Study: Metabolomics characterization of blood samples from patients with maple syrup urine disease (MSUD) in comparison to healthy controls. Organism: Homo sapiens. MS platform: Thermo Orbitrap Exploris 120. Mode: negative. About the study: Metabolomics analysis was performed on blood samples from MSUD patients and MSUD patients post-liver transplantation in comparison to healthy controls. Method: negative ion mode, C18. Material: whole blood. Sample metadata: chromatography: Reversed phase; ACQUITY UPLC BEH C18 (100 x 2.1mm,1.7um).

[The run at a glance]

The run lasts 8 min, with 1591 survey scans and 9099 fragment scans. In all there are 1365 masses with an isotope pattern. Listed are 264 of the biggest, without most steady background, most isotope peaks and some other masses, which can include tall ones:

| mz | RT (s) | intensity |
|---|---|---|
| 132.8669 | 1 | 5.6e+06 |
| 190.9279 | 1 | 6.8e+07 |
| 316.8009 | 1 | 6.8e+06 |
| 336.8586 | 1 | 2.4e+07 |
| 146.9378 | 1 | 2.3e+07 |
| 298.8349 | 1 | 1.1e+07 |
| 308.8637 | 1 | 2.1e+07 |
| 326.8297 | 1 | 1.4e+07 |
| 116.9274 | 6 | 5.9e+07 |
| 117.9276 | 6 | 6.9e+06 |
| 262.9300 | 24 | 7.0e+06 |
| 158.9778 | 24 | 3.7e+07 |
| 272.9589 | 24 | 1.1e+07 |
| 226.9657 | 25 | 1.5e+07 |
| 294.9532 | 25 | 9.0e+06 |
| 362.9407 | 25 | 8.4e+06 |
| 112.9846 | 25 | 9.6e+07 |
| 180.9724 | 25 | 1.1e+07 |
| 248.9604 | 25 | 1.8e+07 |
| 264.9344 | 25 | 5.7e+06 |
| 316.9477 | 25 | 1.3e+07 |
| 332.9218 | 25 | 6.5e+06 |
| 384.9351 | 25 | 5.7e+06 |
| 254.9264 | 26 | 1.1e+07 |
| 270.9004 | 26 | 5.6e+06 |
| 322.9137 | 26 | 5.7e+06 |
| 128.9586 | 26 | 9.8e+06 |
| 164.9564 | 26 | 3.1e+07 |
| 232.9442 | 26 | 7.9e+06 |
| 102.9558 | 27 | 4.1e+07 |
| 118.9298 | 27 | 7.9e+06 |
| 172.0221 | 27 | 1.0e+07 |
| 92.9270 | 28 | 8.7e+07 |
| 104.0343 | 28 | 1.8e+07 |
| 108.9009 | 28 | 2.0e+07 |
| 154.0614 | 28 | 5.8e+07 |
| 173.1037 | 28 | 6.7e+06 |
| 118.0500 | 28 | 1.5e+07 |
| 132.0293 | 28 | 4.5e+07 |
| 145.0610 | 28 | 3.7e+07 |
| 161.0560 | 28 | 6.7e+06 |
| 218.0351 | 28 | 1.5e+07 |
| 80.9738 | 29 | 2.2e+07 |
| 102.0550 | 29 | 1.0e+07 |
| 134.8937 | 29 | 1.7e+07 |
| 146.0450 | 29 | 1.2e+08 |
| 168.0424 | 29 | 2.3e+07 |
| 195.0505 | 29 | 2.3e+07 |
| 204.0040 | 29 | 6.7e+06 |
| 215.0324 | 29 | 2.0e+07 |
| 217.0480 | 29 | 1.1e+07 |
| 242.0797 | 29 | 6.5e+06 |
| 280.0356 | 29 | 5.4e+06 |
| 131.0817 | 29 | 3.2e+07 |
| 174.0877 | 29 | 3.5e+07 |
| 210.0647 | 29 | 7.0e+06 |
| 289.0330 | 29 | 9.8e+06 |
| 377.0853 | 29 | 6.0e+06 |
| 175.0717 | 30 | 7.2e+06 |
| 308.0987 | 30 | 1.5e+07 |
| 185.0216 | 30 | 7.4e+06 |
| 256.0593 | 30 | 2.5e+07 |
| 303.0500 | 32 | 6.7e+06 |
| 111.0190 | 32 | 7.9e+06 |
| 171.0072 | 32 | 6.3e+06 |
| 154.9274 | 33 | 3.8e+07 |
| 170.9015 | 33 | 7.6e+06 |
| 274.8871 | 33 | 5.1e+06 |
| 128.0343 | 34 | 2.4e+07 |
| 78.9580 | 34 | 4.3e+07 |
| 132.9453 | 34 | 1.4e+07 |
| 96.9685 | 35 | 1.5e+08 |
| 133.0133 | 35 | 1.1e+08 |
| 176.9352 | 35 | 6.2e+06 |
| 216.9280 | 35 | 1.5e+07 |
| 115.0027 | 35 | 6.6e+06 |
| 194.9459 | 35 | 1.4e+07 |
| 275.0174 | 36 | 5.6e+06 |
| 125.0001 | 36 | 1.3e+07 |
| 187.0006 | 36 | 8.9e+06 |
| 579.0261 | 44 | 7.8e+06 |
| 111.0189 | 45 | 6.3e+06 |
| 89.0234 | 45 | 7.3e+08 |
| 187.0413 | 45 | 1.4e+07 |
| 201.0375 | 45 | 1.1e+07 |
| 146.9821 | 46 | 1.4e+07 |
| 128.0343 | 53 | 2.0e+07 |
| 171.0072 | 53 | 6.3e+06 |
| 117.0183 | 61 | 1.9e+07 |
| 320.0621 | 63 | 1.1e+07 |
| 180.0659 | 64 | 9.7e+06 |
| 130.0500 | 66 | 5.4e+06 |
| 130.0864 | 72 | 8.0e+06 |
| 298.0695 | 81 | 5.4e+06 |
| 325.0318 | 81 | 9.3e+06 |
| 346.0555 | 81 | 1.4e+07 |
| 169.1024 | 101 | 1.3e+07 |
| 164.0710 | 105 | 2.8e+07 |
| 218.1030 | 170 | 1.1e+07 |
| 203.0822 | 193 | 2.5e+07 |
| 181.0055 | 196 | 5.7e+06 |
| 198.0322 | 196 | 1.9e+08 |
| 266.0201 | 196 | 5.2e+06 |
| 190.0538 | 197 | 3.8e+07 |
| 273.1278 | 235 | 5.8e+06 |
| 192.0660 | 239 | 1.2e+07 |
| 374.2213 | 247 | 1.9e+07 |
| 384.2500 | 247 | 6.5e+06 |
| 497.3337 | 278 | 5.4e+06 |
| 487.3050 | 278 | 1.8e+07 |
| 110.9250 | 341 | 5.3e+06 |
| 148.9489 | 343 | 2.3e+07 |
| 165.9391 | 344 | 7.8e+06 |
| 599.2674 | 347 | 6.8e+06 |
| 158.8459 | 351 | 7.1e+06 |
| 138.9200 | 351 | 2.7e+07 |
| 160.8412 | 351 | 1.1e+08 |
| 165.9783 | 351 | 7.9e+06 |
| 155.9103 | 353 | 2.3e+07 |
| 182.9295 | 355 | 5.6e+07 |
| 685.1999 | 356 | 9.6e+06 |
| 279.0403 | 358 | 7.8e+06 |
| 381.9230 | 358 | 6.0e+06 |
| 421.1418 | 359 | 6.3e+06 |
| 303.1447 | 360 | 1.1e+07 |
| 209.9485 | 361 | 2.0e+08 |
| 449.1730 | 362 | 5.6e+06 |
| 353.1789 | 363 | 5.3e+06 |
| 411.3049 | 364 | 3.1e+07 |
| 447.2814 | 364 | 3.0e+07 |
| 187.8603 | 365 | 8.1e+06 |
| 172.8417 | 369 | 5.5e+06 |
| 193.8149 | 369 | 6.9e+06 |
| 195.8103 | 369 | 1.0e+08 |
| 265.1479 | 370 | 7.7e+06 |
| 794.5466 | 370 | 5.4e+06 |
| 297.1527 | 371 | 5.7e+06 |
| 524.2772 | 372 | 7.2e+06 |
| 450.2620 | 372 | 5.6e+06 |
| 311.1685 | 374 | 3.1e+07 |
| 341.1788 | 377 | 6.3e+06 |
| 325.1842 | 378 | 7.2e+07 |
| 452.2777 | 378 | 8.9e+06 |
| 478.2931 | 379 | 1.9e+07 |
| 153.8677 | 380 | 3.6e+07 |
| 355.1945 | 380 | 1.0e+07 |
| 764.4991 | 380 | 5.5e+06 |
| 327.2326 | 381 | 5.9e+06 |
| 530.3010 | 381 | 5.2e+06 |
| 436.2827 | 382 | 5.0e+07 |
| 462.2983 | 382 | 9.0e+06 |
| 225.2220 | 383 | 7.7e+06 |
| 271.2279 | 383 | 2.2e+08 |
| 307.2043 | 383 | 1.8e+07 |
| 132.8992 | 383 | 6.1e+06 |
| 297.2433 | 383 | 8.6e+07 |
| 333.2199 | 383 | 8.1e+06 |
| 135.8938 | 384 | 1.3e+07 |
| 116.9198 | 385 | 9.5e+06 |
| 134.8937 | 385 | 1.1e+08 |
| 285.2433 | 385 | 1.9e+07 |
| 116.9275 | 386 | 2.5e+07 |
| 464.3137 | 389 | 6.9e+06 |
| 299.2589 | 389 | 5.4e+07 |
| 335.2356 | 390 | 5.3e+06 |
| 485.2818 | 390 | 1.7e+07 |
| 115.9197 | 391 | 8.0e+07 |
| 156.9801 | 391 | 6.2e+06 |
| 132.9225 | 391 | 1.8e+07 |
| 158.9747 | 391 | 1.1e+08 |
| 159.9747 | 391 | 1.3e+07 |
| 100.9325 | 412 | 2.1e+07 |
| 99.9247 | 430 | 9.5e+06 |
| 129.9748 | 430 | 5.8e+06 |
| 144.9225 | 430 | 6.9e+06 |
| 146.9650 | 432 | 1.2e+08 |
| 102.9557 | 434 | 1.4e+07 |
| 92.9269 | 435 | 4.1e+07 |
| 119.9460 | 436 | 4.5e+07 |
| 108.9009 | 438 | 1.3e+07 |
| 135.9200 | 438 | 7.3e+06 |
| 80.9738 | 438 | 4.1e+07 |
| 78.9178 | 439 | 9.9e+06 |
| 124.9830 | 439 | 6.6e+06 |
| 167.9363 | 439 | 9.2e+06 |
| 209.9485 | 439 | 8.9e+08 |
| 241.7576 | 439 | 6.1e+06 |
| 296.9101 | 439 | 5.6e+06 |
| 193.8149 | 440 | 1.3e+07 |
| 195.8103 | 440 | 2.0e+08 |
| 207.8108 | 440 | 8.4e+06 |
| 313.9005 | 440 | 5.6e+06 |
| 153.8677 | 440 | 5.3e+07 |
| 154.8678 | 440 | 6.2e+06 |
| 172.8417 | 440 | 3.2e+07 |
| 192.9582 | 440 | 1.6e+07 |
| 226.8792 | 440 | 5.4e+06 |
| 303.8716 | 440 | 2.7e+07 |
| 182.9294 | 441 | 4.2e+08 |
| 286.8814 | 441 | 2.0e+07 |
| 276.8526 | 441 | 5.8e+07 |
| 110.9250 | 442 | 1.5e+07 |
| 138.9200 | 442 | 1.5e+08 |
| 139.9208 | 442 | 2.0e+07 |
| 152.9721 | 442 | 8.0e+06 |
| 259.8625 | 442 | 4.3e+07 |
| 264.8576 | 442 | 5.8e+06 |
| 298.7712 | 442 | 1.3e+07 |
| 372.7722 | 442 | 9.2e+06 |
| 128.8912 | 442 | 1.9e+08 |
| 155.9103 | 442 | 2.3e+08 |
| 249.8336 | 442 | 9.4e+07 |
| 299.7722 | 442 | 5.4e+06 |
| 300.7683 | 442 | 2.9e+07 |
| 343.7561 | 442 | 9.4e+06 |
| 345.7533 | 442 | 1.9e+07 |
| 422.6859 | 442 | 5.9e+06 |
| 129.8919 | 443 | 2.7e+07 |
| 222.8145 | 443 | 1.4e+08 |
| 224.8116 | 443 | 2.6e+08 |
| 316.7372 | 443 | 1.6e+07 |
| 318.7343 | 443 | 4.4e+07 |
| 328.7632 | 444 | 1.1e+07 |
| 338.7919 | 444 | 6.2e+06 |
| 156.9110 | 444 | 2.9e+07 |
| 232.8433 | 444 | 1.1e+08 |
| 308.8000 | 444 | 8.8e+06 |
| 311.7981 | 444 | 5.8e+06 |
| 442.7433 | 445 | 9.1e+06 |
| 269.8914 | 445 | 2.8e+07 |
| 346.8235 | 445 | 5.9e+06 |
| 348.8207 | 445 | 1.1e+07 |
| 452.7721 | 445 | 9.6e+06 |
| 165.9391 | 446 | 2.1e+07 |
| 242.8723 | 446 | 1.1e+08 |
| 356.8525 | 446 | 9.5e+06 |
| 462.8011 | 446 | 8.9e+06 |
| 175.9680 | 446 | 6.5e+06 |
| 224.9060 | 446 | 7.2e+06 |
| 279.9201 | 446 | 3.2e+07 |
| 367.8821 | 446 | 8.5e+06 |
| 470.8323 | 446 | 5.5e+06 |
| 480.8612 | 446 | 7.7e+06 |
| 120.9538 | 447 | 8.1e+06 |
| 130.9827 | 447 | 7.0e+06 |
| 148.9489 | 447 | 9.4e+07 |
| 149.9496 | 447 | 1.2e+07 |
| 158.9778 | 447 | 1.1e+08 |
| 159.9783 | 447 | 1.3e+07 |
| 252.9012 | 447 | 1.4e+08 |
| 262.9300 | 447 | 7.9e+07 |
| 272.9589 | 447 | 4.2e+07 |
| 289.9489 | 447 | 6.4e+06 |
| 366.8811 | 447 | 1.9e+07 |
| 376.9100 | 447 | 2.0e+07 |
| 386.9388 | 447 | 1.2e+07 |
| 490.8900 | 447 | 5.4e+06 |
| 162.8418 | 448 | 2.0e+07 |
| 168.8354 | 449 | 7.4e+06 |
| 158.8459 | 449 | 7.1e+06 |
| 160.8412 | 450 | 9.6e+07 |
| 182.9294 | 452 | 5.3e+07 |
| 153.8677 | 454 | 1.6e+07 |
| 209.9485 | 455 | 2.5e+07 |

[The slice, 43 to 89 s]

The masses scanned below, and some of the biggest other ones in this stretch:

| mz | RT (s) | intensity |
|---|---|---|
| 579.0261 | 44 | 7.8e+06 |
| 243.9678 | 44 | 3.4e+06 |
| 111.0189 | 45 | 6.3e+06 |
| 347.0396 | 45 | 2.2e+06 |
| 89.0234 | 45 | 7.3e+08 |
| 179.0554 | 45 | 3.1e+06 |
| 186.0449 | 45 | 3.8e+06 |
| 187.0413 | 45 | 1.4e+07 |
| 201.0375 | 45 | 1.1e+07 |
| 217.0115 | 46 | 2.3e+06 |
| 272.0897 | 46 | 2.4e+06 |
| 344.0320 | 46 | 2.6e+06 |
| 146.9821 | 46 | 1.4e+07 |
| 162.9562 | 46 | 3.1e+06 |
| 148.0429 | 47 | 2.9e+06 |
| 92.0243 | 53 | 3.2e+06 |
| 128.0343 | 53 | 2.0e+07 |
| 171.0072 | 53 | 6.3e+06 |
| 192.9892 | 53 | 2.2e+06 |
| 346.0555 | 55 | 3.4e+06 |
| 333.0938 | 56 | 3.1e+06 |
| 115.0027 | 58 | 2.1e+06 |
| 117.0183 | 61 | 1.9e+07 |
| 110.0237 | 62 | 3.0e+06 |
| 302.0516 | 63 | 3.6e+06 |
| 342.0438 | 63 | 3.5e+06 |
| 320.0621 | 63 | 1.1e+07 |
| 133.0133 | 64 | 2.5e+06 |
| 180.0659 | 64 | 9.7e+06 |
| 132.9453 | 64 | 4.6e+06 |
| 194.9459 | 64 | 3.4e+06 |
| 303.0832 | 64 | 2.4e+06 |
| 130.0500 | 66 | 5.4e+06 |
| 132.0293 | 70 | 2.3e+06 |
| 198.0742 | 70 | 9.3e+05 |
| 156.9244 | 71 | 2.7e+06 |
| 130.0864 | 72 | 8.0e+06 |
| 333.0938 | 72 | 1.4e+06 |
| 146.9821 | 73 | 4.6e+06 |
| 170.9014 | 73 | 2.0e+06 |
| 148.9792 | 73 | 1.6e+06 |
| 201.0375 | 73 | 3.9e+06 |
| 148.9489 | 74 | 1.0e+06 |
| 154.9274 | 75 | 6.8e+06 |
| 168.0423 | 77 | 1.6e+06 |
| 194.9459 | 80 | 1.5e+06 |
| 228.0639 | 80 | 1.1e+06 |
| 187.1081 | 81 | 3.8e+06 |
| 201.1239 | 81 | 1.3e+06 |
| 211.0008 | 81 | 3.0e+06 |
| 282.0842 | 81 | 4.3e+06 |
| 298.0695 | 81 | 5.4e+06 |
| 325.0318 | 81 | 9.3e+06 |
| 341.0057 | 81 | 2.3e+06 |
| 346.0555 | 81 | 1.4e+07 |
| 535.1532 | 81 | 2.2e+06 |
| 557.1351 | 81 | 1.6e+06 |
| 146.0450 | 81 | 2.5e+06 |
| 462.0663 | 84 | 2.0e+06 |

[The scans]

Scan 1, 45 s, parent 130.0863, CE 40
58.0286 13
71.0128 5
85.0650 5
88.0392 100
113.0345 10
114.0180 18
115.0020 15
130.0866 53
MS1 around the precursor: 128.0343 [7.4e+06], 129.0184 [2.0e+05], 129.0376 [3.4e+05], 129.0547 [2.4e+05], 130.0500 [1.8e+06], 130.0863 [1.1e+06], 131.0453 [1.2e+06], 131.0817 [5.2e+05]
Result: C6H12NO2-; most likely C6H13NO2 as [M-H]-. No structure assigned. Confidence 0.77. The spectrum may be mixed.
Peak formulas, by exact mass: 130.0866: precursor | 88.0392: C3H6NO2- | 85.0650: C5H9O- | 71.0128: C3H3O2- | 58.0286: C2H4NO-

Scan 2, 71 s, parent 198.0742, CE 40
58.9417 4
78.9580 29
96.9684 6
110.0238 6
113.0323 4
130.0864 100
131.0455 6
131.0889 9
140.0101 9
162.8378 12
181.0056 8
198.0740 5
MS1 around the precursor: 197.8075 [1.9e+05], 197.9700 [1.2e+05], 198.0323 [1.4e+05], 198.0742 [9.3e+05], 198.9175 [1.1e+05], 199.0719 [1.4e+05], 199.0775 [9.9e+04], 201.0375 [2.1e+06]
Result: This mass peaks at the same time as that of scan 1, and together they fit one molecule, C6H13NO2, as [M-H]- there and [M-H+HCOONa]- here. So this ion is probably C7H13NNaO4-.
Peak formulas, by exact mass: 198.0740: precursor | 130.0864: C6H12NO2- | 110.0238: C5H4NO2-

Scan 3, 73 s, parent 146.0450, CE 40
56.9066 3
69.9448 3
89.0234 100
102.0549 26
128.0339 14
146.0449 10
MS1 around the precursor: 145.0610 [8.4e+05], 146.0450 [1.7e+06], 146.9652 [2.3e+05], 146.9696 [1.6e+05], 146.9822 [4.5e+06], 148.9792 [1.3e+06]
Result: C5H8NO4-; most likely C5H9NO4 as [M-H]-. No structure assigned. Confidence 0.90.
Possible structures for C5H9NO4 [M-H]- (probability): glutamic acid, NC(CCC(=O)O)C(=O)O (0.39) | something else (0.61)
Peak formulas, by exact mass: 146.0449: precursor | 128.0339: C5H6NO3- | 102.0549: C4H8NO2- | 89.0234: C3H5O3-

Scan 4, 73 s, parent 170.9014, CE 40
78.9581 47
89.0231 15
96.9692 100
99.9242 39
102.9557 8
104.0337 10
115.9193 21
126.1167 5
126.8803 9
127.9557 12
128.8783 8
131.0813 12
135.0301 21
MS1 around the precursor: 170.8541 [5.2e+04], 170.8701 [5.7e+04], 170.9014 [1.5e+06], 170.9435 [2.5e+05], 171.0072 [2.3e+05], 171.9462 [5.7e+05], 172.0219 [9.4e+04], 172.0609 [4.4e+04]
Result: Reads as inorganic or metal-containing ion. Confidence 0.80.

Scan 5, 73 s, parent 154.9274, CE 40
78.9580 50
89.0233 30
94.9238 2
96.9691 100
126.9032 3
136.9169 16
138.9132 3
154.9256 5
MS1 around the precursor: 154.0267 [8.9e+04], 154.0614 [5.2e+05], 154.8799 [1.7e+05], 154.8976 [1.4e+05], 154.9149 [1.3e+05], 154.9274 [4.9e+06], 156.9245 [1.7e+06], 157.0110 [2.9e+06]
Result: Reads as inorganic or metal-containing ion. Confidence 0.80.

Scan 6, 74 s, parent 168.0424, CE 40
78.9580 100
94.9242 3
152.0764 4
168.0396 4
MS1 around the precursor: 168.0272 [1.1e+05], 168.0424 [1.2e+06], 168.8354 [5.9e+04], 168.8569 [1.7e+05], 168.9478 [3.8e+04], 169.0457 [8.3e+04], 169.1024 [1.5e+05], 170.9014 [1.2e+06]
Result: C4H11NO4P-; most likely C4H12NO4P as [M-H]-. No structure assigned. Confidence 0.72. Likely class: Organic phosphoric acids and derivatives.
Possible structures for C4H12NO4P [M-H]- (probability): Demanyl phosphate, CN(C)CCOP(=O)(O)O (0.21) | (2-amino-2-methylpropyl) dihydrogen phosphate, CC(C)(N)COP(=O)(O)O (0.04) | something else (0.75)
Peak formulas, by exact mass: 78.9580: O3P-

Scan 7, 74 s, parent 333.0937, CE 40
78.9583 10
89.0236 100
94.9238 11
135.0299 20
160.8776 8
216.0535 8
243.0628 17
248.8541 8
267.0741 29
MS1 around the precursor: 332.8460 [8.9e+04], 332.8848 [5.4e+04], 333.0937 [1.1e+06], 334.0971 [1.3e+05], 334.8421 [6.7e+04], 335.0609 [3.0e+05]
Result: No annotation.

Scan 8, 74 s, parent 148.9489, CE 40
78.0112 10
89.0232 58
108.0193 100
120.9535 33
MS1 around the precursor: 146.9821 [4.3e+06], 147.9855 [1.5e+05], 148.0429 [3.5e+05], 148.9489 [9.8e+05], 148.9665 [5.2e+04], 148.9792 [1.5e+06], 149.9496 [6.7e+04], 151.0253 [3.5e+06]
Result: Reads as inorganic or metal-containing ion. Confidence 0.80. The spectrum may be mixed.

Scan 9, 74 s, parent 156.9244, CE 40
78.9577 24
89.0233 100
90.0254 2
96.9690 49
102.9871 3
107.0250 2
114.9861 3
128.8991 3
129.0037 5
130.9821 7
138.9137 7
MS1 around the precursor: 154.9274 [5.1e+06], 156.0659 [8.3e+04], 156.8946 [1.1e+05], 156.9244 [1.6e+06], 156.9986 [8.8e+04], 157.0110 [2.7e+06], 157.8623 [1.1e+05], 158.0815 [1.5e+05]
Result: Reads as inorganic or metal-containing ion. Confidence 0.80. The spectrum may be mixed.

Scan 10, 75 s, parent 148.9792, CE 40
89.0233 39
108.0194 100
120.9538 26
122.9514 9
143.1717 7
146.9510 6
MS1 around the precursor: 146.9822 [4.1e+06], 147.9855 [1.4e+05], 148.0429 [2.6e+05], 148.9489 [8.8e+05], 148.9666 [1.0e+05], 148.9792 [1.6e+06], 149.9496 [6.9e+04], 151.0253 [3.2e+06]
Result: Unknown.

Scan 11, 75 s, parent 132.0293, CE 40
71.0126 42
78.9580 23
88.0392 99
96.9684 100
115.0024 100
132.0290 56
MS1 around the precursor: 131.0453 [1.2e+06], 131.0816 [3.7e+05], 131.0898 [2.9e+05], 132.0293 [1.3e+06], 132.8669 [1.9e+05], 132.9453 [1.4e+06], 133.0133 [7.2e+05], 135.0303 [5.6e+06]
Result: Tentatively Aspartic acid, NC(CC(=O)O)C(=O)O (C4H7NO4, [M-H]-). Confidence 0.66. Likely class: Carboxylic acids and derivatives.
Possible structures for C4H7NO4 [M-H]- (probability): Aspartic acid, NC(CC(=O)O)C(=O)O (0.66) | something else (0.34)
Peak formulas, by exact mass: 132.0290: precursor | 115.0024: C4H3O4- | 88.0392: C3H6NO2- | 71.0126: C3H3O2-

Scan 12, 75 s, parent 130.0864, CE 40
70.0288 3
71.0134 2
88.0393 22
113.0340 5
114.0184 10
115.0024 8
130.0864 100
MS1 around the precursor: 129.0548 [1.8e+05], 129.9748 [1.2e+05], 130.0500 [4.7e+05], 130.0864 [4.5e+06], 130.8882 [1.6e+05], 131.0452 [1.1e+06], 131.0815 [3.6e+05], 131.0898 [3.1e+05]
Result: C6H12NO2-; most likely C6H13NO2 as [M-H]-. No structure assigned. Confidence 0.78.
Peak formulas, by exact mass: 130.0864: precursor | 88.0393: C3H6NO2- | 71.0134: C3H3O2- | 70.0288: C3H4NO-

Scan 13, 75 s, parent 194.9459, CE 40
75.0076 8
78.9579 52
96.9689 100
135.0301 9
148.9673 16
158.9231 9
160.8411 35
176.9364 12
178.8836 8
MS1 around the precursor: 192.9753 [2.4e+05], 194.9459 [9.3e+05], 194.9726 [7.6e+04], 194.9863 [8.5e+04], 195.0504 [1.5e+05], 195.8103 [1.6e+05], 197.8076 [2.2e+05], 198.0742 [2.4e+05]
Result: Reads as inorganic or metal-containing ion. Confidence 0.80.

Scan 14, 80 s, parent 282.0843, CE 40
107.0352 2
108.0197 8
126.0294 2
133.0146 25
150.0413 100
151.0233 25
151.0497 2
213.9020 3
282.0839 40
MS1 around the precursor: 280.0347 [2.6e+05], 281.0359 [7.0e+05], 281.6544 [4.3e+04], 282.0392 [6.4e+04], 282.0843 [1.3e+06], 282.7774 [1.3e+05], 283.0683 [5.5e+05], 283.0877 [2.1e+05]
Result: C10H13N5O5, seen as [M-H]-. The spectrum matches Guanosine, N=c1nc(O)c2ncn(C3OC(CO)C(O)C3O)c2[nH]1 (MSI level 2). Class: Nucleosides, nucleotides, and analogues / Purine nucleosides.
Peak formulas, by exact mass: 282.0839: precursor | 150.0413: C5H4N5O- (piece *n1cnc2c(O)nc(=N)[nH]c21) | 126.0294: C4H4N3O2- | 108.0197: C4H2N3O-

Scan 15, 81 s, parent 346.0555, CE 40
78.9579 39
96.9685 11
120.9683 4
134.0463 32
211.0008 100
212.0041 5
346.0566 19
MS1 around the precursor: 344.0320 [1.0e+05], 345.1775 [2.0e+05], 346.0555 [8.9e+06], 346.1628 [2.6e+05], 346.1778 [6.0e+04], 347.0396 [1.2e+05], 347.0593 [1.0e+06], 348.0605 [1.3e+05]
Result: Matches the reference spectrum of 3'-AMP. Formula C10H14N5O7P, ion [M-H]-, structure c12ncnc(N)c1ncn2C1OC(CO)C(OP(=O)(O)O)C1O. Compound class: Nucleosides, nucleotides, and analogues / Ribonucleoside 3'-phosphates.
Peak formulas, by exact mass: 346.0566: precursor | 134.0463: C5H4N5- deprotonated adenine | 120.9683: C2H2O4P- | 96.9685: H2O4P- dihydrogen phosphate | 78.9579: O3P- metaphosphate

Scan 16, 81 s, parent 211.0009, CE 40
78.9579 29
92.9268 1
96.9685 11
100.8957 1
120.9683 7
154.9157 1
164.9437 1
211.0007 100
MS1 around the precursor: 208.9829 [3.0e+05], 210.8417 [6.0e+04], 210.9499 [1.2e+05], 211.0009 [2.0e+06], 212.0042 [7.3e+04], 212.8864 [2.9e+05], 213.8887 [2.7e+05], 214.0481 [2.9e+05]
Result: Appears at about the same time as scan 15, which has this ion among its fragments, so it may be a piece broken off in the ion source. Going by this scan only: Ion formula C5H8O7P-; adduct and structure open. Confidence 0.99.
Peak formulas, by exact mass: 211.0007: precursor | 120.9683: C2H2O4P- | 96.9685: H2O4P- | 78.9579: O3P-

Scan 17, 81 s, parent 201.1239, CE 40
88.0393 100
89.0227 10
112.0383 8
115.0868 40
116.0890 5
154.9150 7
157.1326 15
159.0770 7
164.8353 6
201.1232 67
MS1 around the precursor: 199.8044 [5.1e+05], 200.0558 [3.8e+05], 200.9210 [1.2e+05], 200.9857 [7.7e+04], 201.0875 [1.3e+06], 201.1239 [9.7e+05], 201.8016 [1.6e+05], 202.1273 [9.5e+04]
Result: C9H17N2O3-; most likely C9H18N2O3 as [M-H]-. No structure assigned. Confidence 0.93. Likely class: Carboxylic acids and derivatives.
Possible structures for C9H18N2O3 [M-H]- (probability): 2-[2-(propan-2-ylamino)propanoylamino]propanoic acid, CC(C)NC(C)C(=O)NC(C)C(=O)O (0.17) | Leu-ala, CC(C)CC(N)C(=O)NC(C)C(=O)O (0.15) | H-ile-ala-oh, CCC(C)C(N)C(=O)NC(C)C(=O)O (0.06) | 2-[2-(propylamino)propanoylamino]propanoic acid, CCCNC(C)C(=O)NC(C)C(=O)O (0.05) | something else (0.57)
Peak formulas, by exact mass: 201.1232: precursor | 159.0770: C6H11N2O3- | 157.1326: C8H17N2O- | 115.0868: C5H11N2O- | 88.0393: C3H6NO2-

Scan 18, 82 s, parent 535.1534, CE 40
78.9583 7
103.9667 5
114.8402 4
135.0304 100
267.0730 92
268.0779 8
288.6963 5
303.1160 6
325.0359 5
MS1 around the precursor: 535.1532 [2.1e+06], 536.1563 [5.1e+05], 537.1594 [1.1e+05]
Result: Ion formula C20H23N8O10-; adduct and structure open. Confidence 0.99. Likely class: Purine nucleosides.
Peak formulas, by exact mass: 325.0359: C6H9N6O10- | 267.0730: C11H7N8O- | 135.0304: C5H3N4O-

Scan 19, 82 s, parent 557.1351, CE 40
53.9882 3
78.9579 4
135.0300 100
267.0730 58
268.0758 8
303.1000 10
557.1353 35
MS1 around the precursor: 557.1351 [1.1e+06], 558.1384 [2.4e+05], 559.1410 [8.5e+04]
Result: Ion formula C20H22N8NaO10-; adduct and structure open. Another ion of the same compound would help confirm this. Confidence 0.97.
Peak formulas, by exact mass: 557.1353: precursor | 135.0300: C5H3N4O-

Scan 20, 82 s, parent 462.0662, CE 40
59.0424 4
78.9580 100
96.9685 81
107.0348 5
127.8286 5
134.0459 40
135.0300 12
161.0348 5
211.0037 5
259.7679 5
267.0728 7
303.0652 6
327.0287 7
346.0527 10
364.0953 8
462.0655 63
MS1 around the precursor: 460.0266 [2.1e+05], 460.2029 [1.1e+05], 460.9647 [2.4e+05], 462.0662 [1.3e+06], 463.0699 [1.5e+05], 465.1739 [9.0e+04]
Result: Likely N(6)-(1,2-dicarboxyethyl)-AMP, O=C(O)CC(Nc1ncnc2c1ncn2C1OC(COP(=O)(O)O)C(O)C1O)C(=O)O (C14H18N5O11P, [M-H]-). Confidence 0.90. Likely class: Purine nucleotides.
Possible structures for C14H18N5O11P [M-H]- (probability): N(6)-(1,2-dicarboxyethyl)-AMP, O=C(O)CC(Nc1ncnc2c1ncn2C1OC(COP(=O)(O)O)C(O)C1O)C(=O)O (0.90) | something else (0.10)
Peak formulas, by exact mass: 462.0655: precursor | 161.0348: C8H5N2O2- | 135.0300: C5H3N4O- | 134.0459: C5H4N5- deprotonated adenine | 96.9685: H2O4P- dihydrogen phosphate | 78.9580: O3P- metaphosphate

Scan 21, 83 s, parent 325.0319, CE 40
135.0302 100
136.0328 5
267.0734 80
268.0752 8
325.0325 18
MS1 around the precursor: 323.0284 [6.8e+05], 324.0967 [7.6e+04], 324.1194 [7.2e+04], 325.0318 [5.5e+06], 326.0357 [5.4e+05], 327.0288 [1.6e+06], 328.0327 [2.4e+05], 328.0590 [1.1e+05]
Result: Ion formula C10H11ClN4NaO5-; adduct and structure open. Another ion of the same compound would help confirm this. Confidence 0.98.
Peak formulas, by exact mass: 325.0325: precursor | 135.0302: C5H3N4O-

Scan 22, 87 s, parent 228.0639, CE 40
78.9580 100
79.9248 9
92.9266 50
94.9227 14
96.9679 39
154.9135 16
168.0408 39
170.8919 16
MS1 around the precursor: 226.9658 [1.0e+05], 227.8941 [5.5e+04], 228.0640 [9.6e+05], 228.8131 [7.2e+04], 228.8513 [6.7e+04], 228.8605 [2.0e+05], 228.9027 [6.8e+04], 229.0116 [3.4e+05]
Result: Tentative composition C6H15NO6P-. Another ion of the same compound would help confirm this. Confidence 0.71.
Peak formulas, by exact mass: 96.9679: H2O4P- | 78.9580: O3P-

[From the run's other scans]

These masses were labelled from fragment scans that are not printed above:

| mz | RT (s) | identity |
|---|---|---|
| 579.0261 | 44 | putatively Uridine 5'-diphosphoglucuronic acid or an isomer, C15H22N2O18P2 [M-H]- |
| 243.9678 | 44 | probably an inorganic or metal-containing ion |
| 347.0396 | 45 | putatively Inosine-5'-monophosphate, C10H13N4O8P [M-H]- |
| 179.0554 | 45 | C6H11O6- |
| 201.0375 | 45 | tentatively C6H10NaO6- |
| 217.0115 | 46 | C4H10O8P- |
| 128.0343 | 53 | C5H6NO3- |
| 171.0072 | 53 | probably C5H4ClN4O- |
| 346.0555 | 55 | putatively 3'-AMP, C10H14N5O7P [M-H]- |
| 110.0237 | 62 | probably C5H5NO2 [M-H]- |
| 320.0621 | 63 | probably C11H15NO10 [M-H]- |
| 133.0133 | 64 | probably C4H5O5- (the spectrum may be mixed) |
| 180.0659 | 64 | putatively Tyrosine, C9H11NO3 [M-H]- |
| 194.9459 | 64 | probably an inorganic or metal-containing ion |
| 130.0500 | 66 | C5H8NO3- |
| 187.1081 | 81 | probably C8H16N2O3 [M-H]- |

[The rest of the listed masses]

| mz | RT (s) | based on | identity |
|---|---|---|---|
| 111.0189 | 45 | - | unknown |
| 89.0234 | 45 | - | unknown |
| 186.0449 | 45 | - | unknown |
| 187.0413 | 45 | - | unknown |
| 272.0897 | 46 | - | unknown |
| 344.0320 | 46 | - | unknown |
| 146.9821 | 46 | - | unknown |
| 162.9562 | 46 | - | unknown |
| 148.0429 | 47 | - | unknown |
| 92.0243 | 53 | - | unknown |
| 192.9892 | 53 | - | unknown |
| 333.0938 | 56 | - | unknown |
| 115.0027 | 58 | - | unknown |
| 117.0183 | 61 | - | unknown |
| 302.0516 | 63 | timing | probably [M-H-H2O]- of the molecule that gives 320.0621 (C11H15NO10) |
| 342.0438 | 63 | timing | probably [M+Na-2H]- of the molecule that gives 320.0621 (C11H15NO10) |
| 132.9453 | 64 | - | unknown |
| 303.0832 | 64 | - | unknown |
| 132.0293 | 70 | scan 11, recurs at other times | tentatively Aspartic acid, C4H7NO4 [M-H]- (perhaps background, or a peak's tail) |
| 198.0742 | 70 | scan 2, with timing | probably [M-H+HCOONa]- of the molecule that gives 130.0864 (C6H13NO2) |
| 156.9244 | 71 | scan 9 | probably an inorganic or metal-containing ion |
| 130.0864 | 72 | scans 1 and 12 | probably C6H13NO2 [M-H]- (the spectrum may be mixed) |
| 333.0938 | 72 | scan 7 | unknown |
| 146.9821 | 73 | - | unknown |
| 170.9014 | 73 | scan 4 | probably an inorganic or metal-containing ion |
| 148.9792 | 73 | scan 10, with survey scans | probably an isotope peak of 146.9821 |
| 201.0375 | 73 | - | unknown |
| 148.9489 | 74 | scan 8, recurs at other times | probably an inorganic or metal-containing ion (perhaps background, or a peak's tail) |
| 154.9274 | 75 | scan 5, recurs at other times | probably an inorganic or metal-containing ion (perhaps background, or a peak's tail) |
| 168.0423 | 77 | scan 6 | probably C4H12NO4P [M-H]- |
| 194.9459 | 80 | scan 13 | probably an inorganic or metal-containing ion |
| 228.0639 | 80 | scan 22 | tentatively C6H15NO6P- |
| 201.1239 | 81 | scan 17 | probably C9H18N2O3 [M-H]- |
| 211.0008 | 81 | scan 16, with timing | C5H8O7P-, probably an in-source fragment of the molecule that gives 346.0555 (putatively 3'-AMP) |
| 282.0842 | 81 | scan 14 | putatively Guanosine, C10H13N5O5 [M-H]- |
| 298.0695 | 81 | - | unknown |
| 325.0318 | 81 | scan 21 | probably C10H11ClN4NaO5- |
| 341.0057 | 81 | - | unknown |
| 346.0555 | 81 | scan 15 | putatively 3'-AMP, C10H14N5O7P [M-H]- |
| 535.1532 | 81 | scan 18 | C20H23N8O10- |
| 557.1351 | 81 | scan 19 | probably C20H22N8NaO10- |
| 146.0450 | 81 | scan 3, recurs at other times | probably C5H9NO4 [M-H]- (perhaps background, or a peak's tail) |
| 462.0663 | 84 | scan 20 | likely N(6)-(1,2-dicarboxyethyl)-AMP, C14H18N5O11P [M-H]- |

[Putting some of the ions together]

- At 63 s, 3 masses probably come from one molecule, C11H15NO10: 320.0621 [M-H]-, 342.0438 [M+Na-2H]- and 302.0516 [M-H-H2O]-.
- At 72 s, 2 masses probably come from one molecule, C6H13NO2: 130.0864 [M-H]- and 198.0742 [M-H+HCOONa]-.
- At 81 s, 2 masses probably come from one molecule, putatively 3'-AMP (C10H14N5O7P): 346.0555 [M-H]- and 211.0008 fragment.